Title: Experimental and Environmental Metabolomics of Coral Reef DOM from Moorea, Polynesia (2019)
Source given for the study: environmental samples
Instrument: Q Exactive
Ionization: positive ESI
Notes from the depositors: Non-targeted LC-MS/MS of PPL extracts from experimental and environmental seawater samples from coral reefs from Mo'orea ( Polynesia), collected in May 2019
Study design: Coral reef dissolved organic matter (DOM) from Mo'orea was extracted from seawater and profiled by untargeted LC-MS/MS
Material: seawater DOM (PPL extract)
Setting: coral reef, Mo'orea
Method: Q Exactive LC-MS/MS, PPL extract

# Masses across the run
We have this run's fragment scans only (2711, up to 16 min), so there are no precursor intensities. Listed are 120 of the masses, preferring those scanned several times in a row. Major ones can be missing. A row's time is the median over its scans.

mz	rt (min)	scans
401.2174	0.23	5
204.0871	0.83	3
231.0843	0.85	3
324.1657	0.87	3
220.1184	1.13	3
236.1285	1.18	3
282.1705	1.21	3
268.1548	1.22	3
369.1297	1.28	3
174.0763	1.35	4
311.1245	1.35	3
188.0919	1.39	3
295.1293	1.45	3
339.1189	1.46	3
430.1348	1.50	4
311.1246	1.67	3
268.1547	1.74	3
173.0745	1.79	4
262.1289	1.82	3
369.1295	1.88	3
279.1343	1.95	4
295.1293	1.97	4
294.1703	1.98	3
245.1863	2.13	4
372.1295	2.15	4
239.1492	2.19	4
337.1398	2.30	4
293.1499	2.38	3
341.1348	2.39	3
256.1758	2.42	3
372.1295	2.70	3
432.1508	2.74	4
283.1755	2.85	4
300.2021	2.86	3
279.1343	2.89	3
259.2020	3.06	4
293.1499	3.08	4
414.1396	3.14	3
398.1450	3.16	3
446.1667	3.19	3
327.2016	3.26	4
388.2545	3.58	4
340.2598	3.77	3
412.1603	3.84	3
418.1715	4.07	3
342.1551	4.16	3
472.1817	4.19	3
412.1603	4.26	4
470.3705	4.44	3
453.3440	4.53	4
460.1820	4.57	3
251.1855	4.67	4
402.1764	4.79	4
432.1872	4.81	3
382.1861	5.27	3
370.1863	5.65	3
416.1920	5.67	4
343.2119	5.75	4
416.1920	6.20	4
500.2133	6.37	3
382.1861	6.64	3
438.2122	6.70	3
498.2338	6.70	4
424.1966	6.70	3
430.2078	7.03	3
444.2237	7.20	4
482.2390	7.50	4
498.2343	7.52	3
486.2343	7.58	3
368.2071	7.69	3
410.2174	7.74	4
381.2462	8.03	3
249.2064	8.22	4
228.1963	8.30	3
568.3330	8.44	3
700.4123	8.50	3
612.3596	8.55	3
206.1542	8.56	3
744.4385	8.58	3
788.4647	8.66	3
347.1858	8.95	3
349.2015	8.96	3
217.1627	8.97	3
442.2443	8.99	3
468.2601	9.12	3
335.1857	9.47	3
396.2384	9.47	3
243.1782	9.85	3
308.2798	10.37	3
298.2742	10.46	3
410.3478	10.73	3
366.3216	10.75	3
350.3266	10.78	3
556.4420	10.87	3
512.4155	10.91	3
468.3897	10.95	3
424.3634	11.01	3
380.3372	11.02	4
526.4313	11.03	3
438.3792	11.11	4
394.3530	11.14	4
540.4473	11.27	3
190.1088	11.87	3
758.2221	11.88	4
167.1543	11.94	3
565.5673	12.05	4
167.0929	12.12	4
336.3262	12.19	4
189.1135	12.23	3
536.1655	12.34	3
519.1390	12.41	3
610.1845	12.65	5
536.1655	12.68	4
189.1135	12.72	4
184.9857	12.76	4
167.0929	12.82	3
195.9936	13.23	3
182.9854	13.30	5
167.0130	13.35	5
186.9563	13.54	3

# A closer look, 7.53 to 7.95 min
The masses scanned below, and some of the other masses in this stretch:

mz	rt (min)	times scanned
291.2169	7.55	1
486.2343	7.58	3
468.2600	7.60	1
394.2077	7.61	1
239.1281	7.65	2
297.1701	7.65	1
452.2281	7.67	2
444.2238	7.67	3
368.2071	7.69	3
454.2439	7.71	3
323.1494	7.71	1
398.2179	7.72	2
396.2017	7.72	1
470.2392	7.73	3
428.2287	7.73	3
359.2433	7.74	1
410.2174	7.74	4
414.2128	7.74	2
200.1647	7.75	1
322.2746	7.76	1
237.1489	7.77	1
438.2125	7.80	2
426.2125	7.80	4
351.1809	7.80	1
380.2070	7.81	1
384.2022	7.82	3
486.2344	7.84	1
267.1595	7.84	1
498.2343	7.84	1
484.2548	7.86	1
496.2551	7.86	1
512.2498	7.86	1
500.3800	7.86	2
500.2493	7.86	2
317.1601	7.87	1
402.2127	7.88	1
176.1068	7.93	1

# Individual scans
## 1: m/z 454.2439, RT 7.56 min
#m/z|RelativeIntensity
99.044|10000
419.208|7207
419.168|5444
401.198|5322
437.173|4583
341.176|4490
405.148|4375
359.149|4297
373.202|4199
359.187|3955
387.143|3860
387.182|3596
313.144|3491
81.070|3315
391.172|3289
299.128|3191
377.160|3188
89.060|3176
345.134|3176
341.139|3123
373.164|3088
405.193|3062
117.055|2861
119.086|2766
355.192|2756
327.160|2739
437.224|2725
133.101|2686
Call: Likely formula C23H32O8 ([M+NH4]+, ion C23H36NO8+).
Peak formulas, by exact mass:
  m/z 81.070 C6H9+
  m/z 89.060 C4H9O2+
  m/z 99.044 C5H7O2+
  m/z 117.055 C5H9O3+
  m/z 119.086 C9H11+
  m/z 133.101 C10H13+
  m/z 327.160 C20H23O4+
  m/z 341.139 C20H21O5+
  m/z 341.176 C21H25O4+
  m/z 355.192 C22H27O4+
  m/z 359.149 C20H23O6+
  m/z 359.187 C21H27O5+
  m/z 373.164 C21H25O6+
  m/z 373.202 C22H29O5+
  m/z 377.160 C20H25O7+
  m/z 387.182 C22H27O6+
  m/z 419.208 C23H31O7+ (loss of H2O + NH3)

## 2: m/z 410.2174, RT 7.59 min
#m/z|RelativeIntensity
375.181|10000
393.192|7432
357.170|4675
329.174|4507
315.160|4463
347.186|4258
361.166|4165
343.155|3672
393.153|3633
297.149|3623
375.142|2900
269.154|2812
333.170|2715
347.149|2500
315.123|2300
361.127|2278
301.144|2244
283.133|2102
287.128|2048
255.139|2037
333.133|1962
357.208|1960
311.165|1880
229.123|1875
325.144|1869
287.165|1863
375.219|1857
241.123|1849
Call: Likely formula C21H28O7 ([M+NH4]+, ion C21H32NO7+).
Peak formulas, by exact mass:
  m/z 229.123 C15H17O2+ (loss of C6H15NO5)
  m/z 269.154 C18H21O2+
  m/z 283.133 C18H19O3+
  m/z 287.165 C18H23O3+ (loss of C3H9NO4)
  m/z 297.149 C19H21O3+
  m/z 301.144 C18H21O4+
  m/z 311.165 C20H23O3+
  m/z 315.123 C18H19O5+
  m/z 315.160 C19H23O4+
  m/z 325.144 C20H21O4+
  m/z 333.133 C18H21O6+
  m/z 333.170 C19H25O5+ (loss of C2H7NO2)
  m/z 343.155 C20H23O5+
  m/z 347.149 C19H23O6+
  m/z 347.186 C20H27O5+ (loss of CH5NO2)
  m/z 357.170 C21H25O5+ (loss of 2 H2O + NH3)
  m/z 361.166 C20H25O6+
  m/z 375.181 C21H27O6+ (loss of H2O + NH3)
  m/z 393.192 C21H29O7+ (loss of NH3)

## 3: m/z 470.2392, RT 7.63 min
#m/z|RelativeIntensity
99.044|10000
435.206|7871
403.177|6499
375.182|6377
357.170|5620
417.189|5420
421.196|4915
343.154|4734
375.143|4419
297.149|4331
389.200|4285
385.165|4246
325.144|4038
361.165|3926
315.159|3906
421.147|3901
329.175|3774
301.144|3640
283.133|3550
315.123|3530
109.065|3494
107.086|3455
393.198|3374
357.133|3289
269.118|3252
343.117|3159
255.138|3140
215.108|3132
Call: Likely formula C23H32O9 ([M+NH4]+, ion C23H36NO9+).
Peak formulas, by exact mass:
  m/z 99.044 C5H7O2+
  m/z 107.086 C8H11+
  m/z 109.065 C7H9O+
  m/z 215.108 C14H15O2+
  m/z 255.138 C17H19O2+
  m/z 325.144 C20H21O4+
  m/z 329.175 C20H25O4+
  m/z 343.154 C20H23O5+
  m/z 357.133 C20H21O6+
  m/z 357.170 C21H25O5+
  m/z 361.165 C20H25O6+
  m/z 375.182 C21H27O6+
  m/z 385.165 C22H25O6+

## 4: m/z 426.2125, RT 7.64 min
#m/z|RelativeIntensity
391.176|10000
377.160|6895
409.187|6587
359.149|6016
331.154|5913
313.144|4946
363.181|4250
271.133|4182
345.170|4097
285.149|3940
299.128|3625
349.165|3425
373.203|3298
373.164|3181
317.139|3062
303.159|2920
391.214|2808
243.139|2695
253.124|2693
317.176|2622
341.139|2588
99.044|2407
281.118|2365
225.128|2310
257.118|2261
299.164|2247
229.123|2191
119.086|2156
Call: Likely formula C21H28O8 ([M+NH4]+, ion C21H32NO8+).
Peak formulas, by exact mass:
  m/z 99.044 C5H7O2+
  m/z 119.086 C9H11+
  m/z 225.128 C16H17O+
  m/z 229.123 C15H17O2+ (loss of C6H15NO6)
  m/z 243.139 C16H19O2+ (loss of C5H13NO6)
  m/z 281.118 C18H17O3+
  m/z 285.149 C18H21O3+
  m/z 299.128 C18H19O4+
  m/z 299.164 C19H23O3+
  m/z 303.159 C18H23O4+ (loss of C3H9NO4)
  m/z 313.144 C19H21O4+
  m/z 317.139 C18H21O5+
  m/z 317.176 C19H25O4+ (loss of C2H7NO4)
  m/z 331.154 C19H23O5+
  m/z 341.139 C20H21O5+
  m/z 345.170 C20H25O5+
  m/z 349.165 C19H25O6+ (loss of C2H7NO2)
  m/z 359.149 C20H23O6+
  m/z 363.181 C20H27O6+ (loss of CH5NO2)
  m/z 373.164 C21H25O6+ (loss of 2 H2O + NH3)
  m/z 377.160 C20H25O7+
  m/z 391.176 C21H27O7+ (loss of H2O + NH3)
  m/z 409.187 C21H29O8+ (loss of NH3)

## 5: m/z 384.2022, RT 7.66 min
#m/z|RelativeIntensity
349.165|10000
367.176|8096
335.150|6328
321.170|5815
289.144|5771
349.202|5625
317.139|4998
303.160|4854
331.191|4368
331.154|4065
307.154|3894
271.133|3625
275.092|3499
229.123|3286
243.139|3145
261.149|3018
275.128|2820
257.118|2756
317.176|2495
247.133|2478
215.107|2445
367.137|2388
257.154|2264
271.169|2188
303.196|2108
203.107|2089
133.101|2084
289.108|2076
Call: Likely formula C19H26O7 ([M+NH4]+, ion C19H30NO7+).
Peak formulas, by exact mass:
  m/z 133.101 C10H13+
  m/z 203.107 C13H15O2+ (loss of C6H15NO5)
  m/z 243.139 C16H19O2+
  m/z 247.133 C15H19O3+ (loss of C4H11NO4)
  m/z 257.118 C16H17O3+
  m/z 257.154 C17H21O2+
  m/z 261.149 C16H21O3+ (loss of C3H9NO4)
  m/z 271.133 C17H19O3+
  m/z 271.169 C18H23O2+
  m/z 275.128 C16H19O4+
  m/z 289.108 C16H17O5+
  m/z 289.144 C17H21O4+
  m/z 303.160 C18H23O4+
  m/z 307.154 C17H23O5+ (loss of C2H7NO2)
  m/z 317.139 C18H21O5+
  m/z 321.170 C18H25O5+ (loss of CH5NO2)
  m/z 331.154 C19H23O5+ (loss of 2 H2O + NH3)
  m/z 335.150 C18H23O6+
  m/z 349.165 C19H25O6+ (loss of H2O + NH3)
  m/z 367.176 C19H27O7+ (loss of NH3)

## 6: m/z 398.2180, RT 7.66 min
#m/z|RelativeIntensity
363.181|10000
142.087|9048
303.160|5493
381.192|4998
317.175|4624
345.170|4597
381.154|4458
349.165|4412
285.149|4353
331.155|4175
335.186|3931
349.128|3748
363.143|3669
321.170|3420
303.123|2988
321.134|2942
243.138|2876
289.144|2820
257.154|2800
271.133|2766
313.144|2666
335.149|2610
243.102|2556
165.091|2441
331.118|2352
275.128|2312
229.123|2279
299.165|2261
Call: The ion is C20H32NO7+.
Peak formulas, by exact mass:
  m/z 165.091 C10H13O2+
  m/z 257.154 C17H21O2+
  m/z 271.133 C17H19O3+
  m/z 285.149 C18H21O3+
  m/z 289.144 C17H21O4+
  m/z 299.165 C19H23O3+
  m/z 303.123 C17H19O5+
  m/z 303.160 C18H23O4+
  m/z 313.144 C19H21O4+
  m/z 317.175 C19H25O4+
  m/z 321.134 C17H21O6+
  m/z 321.170 C18H25O5+ (loss of C2H7NO2)
  m/z 331.155 C19H23O5+
  m/z 335.149 C18H23O6+
  m/z 335.186 C19H27O5+ (loss of CH5NO2)
  m/z 345.170 C20H25O5+ (loss of 2 H2O + NH3)
  m/z 349.165 C19H25O6+
  m/z 363.181 C20H27O6+ (loss of H2O + NH3)
  m/z 381.192 C20H29O7+ (loss of NH3)

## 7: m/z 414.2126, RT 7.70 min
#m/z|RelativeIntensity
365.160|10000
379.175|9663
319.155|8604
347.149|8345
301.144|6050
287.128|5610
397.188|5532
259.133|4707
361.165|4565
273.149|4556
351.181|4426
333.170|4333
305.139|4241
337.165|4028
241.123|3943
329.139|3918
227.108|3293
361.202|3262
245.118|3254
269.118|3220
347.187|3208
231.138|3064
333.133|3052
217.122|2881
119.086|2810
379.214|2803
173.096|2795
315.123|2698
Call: Likely formula C20H28O8 ([M+NH4]+, ion C20H32NO8+).
Peak formulas, by exact mass:
  m/z 119.086 C9H11+
  m/z 173.096 C12H13O+
  m/z 217.122 C14H17O2+ (loss of C6H15NO6)
  m/z 227.108 C15H15O2+
  m/z 231.138 C15H19O2+ (loss of C5H13NO6)
  m/z 269.118 C17H17O3+
  m/z 273.149 C17H21O3+
  m/z 287.128 C17H19O4+
  m/z 301.144 C18H21O4+
  m/z 305.139 C17H21O5+
  m/z 315.123 C18H19O5+
  m/z 319.155 C18H23O5+
  m/z 329.139 C19H21O5+
  m/z 333.133 C18H21O6+
  m/z 333.170 C19H25O5+
  m/z 337.165 C18H25O6+ (loss of C2H7NO2)
  m/z 347.149 C19H23O6+
  m/z 351.181 C19H27O6+ (loss of CH5NO2)
  m/z 361.165 C20H25O6+ (loss of 2 H2O + NH3)
  m/z 365.160 C19H25O7+
  m/z 379.175 C20H27O7+ (loss of H2O + NH3)

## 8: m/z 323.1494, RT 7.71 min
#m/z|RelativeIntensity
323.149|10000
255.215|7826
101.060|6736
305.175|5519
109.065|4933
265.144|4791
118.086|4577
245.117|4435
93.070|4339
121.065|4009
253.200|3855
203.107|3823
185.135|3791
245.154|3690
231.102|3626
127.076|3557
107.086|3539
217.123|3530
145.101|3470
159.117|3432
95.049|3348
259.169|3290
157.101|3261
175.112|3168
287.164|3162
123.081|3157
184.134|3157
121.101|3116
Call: Likely formula C17H22O6 ([M+H]+, ion C17H23O6+).
Peak formulas, by exact mass:
  m/z 93.070 C7H9+
  m/z 95.049 C6H7O+
  m/z 101.060 C5H9O2+
  m/z 107.086 C8H11+
  m/z 109.065 C7H9O+
  m/z 121.065 C8H9O+
  m/z 121.101 C9H13+
  m/z 123.081 C8H11O+
  m/z 127.076 C7H11O2+ (loss of C10H12O4)
  m/z 145.101 C11H13+ (loss of C6H10O6)
  m/z 157.101 C12H13+ (loss of C5H10O6)
  m/z 159.117 C12H15+ (loss of C5H8O6)
  m/z 175.112 C12H15O+ (loss of C5H8O5)
  m/z 203.107 C13H15O2+ (loss of C4H8O4)
  m/z 217.123 C14H17O2+ (loss of C3H6O4)
  m/z 231.102 C14H15O3+ (loss of C3H8O3)
  m/z 245.117 C15H17O3+ (loss of C2H6O3)
  m/z 245.154 C16H21O2+ (loss of CH2O4)
  m/z 265.144 C15H21O4+ (loss of C2H2O2)
  m/z 323.149 C17H23O6+ (precursor)

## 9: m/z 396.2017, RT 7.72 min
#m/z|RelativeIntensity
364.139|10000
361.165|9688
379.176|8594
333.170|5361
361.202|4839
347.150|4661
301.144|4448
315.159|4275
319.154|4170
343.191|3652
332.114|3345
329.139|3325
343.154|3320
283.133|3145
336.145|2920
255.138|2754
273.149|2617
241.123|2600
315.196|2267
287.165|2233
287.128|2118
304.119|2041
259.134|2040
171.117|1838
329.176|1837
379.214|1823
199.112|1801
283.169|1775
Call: The ion is C20H30NO7+.
Peak formulas, by exact mass:
  m/z 171.117 C13H15+
  m/z 199.112 C14H15O+ (loss of C6H15NO6)
  m/z 255.138 C17H19O2+
  m/z 259.134 C16H19O3+ (loss of C4H11NO4)
  m/z 273.149 C17H21O3+ (loss of C3H9NO4)
  m/z 283.133 C18H19O3+
  m/z 283.169 C19H23O2+
  m/z 287.128 C17H19O4+
  m/z 287.165 C18H23O3+ (loss of C2H7NO4)
  m/z 301.144 C18H21O4+
  m/z 315.159 C19H23O4+
  m/z 319.154 C18H23O5+ (loss of C2H7NO2)
  m/z 329.139 C19H21O5+
  m/z 333.170 C19H25O5+ (loss of CH5NO2)
  m/z 336.145 C17H22NO6+ (loss of C3H8O)
  m/z 343.154 C20H23O5+ (loss of 2 H2O + NH3)
  m/z 347.150 C19H23O6+
  m/z 361.165 C20H25O6+ (loss of H2O + NH3)
  m/z 379.176 C20H27O7+ (loss of NH3)

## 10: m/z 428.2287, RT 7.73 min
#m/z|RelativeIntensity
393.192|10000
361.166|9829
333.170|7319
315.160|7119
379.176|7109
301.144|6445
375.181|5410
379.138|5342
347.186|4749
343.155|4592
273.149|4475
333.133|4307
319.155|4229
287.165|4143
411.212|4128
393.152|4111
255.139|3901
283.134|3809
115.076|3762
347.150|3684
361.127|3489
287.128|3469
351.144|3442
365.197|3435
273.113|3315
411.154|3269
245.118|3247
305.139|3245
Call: Likely formula C21H30O8 ([M+NH4]+, ion C21H34NO8+).
Peak formulas, by exact mass:
  m/z 115.076 C6H11O2+
  m/z 283.134 C18H19O3+
  m/z 287.165 C18H23O3+
  m/z 301.144 C18H21O4+
  m/z 315.160 C19H23O4+
  m/z 319.155 C18H23O5+
  m/z 333.133 C18H21O6+
  m/z 333.170 C19H25O5+
  m/z 343.155 C20H23O5+
  m/z 347.150 C19H23O6+
  m/z 347.186 C20H27O5+
  m/z 351.144 C18H23O7+
  m/z 361.166 C20H25O6+
  m/z 365.197 C20H29O6+ (loss of CH5NO2)
  m/z 375.181 C21H27O6+ (loss of 2 H2O + NH3)
  m/z 379.176 C20H27O7+
  m/z 393.192 C21H29O7+ (loss of H2O + NH3)

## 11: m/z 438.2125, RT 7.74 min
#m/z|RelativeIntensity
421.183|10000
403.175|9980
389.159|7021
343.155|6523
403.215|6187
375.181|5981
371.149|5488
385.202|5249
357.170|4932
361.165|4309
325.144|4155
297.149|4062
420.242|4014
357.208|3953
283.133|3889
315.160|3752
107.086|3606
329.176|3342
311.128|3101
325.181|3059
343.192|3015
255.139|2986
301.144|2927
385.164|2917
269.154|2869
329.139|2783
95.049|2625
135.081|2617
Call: Likely formula C22H28O8 ([M+NH4]+, ion C22H32NO8+).
Peak formulas, by exact mass:
  m/z 95.049 C6H7O+
  m/z 107.086 C8H11+
  m/z 135.081 C9H11O+
  m/z 255.139 C17H19O2+ (loss of C5H13NO6)
  m/z 269.154 C18H21O2+ (loss of C4H11NO6)
  m/z 297.149 C19H21O3+
  m/z 301.144 C18H21O4+ (loss of C4H11NO4)
  m/z 311.128 C19H19O4+
  m/z 315.160 C19H23O4+ (loss of C3H9NO4)
  m/z 325.144 C20H21O4+
  m/z 325.181 C21H25O3+
  m/z 329.139 C19H21O5+
  m/z 329.176 C20H25O4+ (loss of C2H7NO4)
  m/z 343.155 C20H23O5+
  m/z 343.192 C21H27O4+ (loss of CH5NO4)
  m/z 357.170 C21H25O5+
  m/z 361.165 C20H25O6+ (loss of C2H7NO2)
  m/z 371.149 C21H23O6+
  m/z 375.181 C21H27O6+ (loss of CH5NO2)
  m/z 389.159 C21H25O7+
  m/z 403.175 C22H27O7+ (loss of H2O + NH3)

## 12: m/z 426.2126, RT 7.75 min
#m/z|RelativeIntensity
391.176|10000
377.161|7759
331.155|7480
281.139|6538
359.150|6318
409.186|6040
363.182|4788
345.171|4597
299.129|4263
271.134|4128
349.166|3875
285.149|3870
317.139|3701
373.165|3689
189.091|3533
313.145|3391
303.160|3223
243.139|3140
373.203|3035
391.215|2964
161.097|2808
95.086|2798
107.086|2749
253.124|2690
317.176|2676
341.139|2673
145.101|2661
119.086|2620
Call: Likely formula C21H28O8 ([M+NH4]+, ion C21H32NO8+).
Peak formulas, by exact mass:
  m/z 95.086 C7H11+
  m/z 107.086 C8H11+
  m/z 119.086 C9H11+
  m/z 145.101 C11H13+
  m/z 161.097 C11H13O+
  m/z 189.091 C12H13O2+
  m/z 243.139 C16H19O2+ (loss of C5H13NO6)
  m/z 281.139 C15H21O5+ (loss of C6H11NO3)
  m/z 285.149 C18H21O3+
  m/z 299.129 C18H19O4+
  m/z 303.160 C18H23O4+ (loss of C3H9NO4)
  m/z 313.145 C19H21O4+
  m/z 317.139 C18H21O5+
  m/z 317.176 C19H25O4+ (loss of C2H7NO4)
  m/z 331.155 C19H23O5+
  m/z 341.139 C20H21O5+
  m/z 345.171 C20H25O5+
  m/z 349.166 C19H25O6+ (loss of C2H7NO2)
  m/z 359.150 C20H23O6+
  m/z 363.182 C20H27O6+ (loss of CH5NO2)
  m/z 373.165 C21H25O6+ (loss of 2 H2O + NH3)
  m/z 377.161 C20H25O7+
  m/z 391.176 C21H27O7+ (loss of H2O + NH3)
  m/z 409.186 C21H29O8+ (loss of NH3)

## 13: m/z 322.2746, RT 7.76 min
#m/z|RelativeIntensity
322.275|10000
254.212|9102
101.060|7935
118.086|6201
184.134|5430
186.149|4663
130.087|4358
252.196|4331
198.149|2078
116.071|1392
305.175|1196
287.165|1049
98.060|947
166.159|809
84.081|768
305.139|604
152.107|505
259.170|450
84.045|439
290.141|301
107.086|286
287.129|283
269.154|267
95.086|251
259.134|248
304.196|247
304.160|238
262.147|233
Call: Likely formula C20H35NO2 ([M+H]+, ion C20H36NO2+).
Peak formulas, by exact mass:
  m/z 84.045 C4H6NO+
  m/z 84.081 C5H10N+
  m/z 98.060 C5H8NO+
  m/z 101.060 C5H9O2+
  m/z 116.071 C5H10NO2+
  m/z 118.086 C5H12NO2+
  m/z 130.087 C6H12NO2+ (loss of C14H24)
  m/z 152.107 C9H14NO+ (loss of C11H22O)
  m/z 166.159 C11H20N+ (loss of C9H16O2)
  m/z 184.134 C10H18NO2+ (loss of C10H18)
  m/z 186.149 C10H20NO2+ (loss of C10H16)
  m/z 198.149 C11H20NO2+ (loss of C9H16)
  m/z 252.196 C15H26NO2+ (loss of C5H10)
  m/z 254.212 C15H28NO2+ (loss of C5H8)
  m/z 322.275 C20H36NO2+ (precursor)

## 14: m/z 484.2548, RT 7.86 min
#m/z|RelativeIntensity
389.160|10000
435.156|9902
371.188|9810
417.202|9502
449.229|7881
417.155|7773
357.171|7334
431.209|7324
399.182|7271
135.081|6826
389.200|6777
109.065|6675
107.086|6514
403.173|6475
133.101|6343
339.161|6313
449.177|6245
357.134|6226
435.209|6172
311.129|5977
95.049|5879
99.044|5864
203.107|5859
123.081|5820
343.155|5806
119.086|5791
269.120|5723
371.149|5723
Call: Likely formula C24H34O9 ([M+NH4]+, ion C24H38NO9+).

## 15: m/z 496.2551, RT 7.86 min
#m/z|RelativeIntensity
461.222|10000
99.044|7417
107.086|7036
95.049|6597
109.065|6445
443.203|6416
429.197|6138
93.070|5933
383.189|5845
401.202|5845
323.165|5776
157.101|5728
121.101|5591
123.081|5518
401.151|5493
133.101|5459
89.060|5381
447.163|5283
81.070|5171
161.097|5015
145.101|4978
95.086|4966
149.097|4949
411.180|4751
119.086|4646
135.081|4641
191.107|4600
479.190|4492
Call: Likely formula C25H34O9 ([M+NH4]+, ion C25H38NO9+). This scan alone may not settle the call.
Peak formulas, by exact mass:
  m/z 81.070 C6H9+
  m/z 89.060 C4H9O2+
  m/z 93.070 C7H9+
  m/z 95.049 C6H7O+
  m/z 95.086 C7H11+
  m/z 99.044 C5H7O2+
  m/z 107.086 C8H11+
  m/z 109.065 C7H9O+
  m/z 119.086 C9H11+
  m/z 121.101 C9H13+
  m/z 123.081 C8H11O+
  m/z 133.101 C10H13+
  m/z 135.081 C9H11O+
  m/z 145.101 C11H13+
  m/z 149.097 C10H13O+
  m/z 157.101 C12H13+
  m/z 161.097 C11H13O+
  m/z 191.107 C12H15O2+
  m/z 411.180 C24H27O6+

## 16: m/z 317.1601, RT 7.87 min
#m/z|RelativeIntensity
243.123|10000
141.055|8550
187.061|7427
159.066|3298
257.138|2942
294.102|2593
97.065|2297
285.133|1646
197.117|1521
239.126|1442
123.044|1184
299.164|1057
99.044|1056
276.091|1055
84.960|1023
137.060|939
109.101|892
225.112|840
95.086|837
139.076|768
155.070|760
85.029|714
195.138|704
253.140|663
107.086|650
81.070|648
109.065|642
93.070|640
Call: Likely formula C15H24O7 ([M+H]+, ion C15H25O7+).
Peak formulas, by exact mass:
  m/z 81.070 C6H9+
  m/z 85.029 C4H5O2+
  m/z 93.070 C7H9+
  m/z 95.086 C7H11+
  m/z 97.065 C6H9O+
  m/z 99.044 C5H7O2+
  m/z 107.086 C8H11+
  m/z 109.065 C7H9O+
  m/z 109.101 C8H13+
  m/z 123.044 C7H7O2+ (loss of C8H18O5)
  m/z 137.060 C8H9O2+ (loss of C7H16O5)
  m/z 139.076 C8H11O2+ (loss of C7H14O5)
  m/z 141.055 C7H9O3+ (loss of C8H16O4)
  m/z 155.070 C8H11O3+ (loss of C7H14O4)
  m/z 159.066 C7H11O4+ (loss of C8H14O3)
  m/z 187.061 C8H11O5+ (loss of C7H14O2)
  m/z 195.138 C12H19O2+ (loss of C3H6O5)
  m/z 197.117 C11H17O3+ (loss of C4H8O4)
  m/z 225.112 C12H17O4+ (loss of C3H8O3)
  m/z 243.123 C12H19O5+ (loss of C3H6O2)
  m/z 285.133 C14H21O6+ (loss of CH4O)

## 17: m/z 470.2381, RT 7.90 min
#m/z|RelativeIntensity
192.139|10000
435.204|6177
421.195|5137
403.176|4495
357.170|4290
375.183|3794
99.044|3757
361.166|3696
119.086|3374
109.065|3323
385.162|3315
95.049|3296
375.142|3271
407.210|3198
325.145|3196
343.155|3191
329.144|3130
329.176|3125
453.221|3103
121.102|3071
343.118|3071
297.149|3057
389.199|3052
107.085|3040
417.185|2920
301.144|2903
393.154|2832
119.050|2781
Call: Tentative composition C23H36NO9+.
Peak formulas, by exact mass:
  m/z 95.049 C6H7O+
  m/z 99.044 C5H7O2+
  m/z 107.085 C8H11+
  m/z 109.065 C7H9O+
  m/z 119.050 C8H7O+
  m/z 119.086 C9H11+
  m/z 121.102 C9H13+
  m/z 192.139 C12H18NO+
  m/z 325.145 C20H21O4+
  m/z 329.176 C20H25O4+
  m/z 343.155 C20H23O5+
  m/z 357.170 C21H25O5+
  m/z 361.166 C20H25O6+
  m/z 393.154 C20H25O8+
  m/z 403.176 C22H27O7+

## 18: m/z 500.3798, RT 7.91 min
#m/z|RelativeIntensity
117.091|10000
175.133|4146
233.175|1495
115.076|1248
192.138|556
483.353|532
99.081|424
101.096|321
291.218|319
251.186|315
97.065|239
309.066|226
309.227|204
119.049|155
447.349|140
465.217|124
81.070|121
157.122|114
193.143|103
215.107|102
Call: [M+NH4]+ of C24H50O9, probably PPG (8), CC(O)COC(C)COC(C)COC(C)COC(C)COC(C)COC(C)COC(C)CO. Class: Organooxygen compounds.
Peak formulas, by exact mass:
  m/z 99.081 C6H11O+
  m/z 115.076 C6H11O2+
  m/z 117.091 C6H13O2+
  m/z 175.133 C9H19O3+
  m/z 192.138 C12H18NO+
  m/z 233.175 C12H25O4+
  m/z 483.353 C24H51O9+ (loss of NH3)
Possible structures for C24H50O9 [M+NH4]+ (probability):
  PPG (8), CC(O)COC(C)COC(C)COC(C)COC(C)COC(C)COC(C)COC(C)CO, p=77%
  OCCCOCCCOCCCOCCCOCCCOCCCOCCCOCCCO, p=5%
  CC(O)COC(C)COC(C)COC(C)COCC(C)OCC(C)OCC(C)OCC(C)O, p=4%
  none of these, p=14%

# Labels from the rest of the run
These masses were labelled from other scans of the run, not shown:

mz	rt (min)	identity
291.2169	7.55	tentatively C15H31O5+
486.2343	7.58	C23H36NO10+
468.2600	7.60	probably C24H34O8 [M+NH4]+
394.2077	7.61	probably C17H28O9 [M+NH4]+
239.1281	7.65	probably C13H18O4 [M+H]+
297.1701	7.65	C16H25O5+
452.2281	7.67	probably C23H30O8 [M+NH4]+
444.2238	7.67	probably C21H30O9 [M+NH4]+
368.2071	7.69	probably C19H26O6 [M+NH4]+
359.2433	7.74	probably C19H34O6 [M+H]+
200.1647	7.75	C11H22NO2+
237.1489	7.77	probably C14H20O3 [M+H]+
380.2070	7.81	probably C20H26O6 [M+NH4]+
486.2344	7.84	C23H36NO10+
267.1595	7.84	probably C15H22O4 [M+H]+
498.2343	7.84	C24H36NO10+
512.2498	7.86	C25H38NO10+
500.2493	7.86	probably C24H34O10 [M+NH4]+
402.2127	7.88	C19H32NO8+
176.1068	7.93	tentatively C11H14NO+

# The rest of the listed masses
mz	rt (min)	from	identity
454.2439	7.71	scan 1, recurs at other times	probably C23H32O8 [M+NH4]+ (perhaps background, or a peak's tail)
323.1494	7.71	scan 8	probably C17H22O6 [M+H]+
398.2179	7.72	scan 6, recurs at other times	C20H32NO7+ (perhaps background, or a peak's tail)
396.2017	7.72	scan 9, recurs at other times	C20H30NO7+ (perhaps background, or a peak's tail)
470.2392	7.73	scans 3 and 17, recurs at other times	probably C23H32O9 [M+NH4]+ (perhaps background, or a peak's tail)
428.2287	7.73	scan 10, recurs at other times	probably C21H30O8 [M+NH4]+ (perhaps background, or a peak's tail)
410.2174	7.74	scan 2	probably C21H28O7 [M+NH4]+
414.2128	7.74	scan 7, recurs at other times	probably C20H28O8 [M+NH4]+ (perhaps background, or a peak's tail)
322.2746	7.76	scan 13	probably C20H35NO2 [M+H]+
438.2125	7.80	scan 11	probably C22H28O8 [M+NH4]+
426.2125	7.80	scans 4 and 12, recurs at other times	probably C21H28O8 [M+NH4]+ (perhaps background, or a peak's tail)
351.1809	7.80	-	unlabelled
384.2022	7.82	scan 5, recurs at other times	probably C19H26O7 [M+NH4]+ (perhaps background, or a peak's tail)
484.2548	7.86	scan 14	probably C24H34O9 [M+NH4]+
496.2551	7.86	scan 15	probably C25H34O9 [M+NH4]+
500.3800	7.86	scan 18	likely PPG (8), C24H50O9 [M+NH4]+, usually a lab contaminant
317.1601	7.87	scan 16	probably C15H24O7 [M+H]+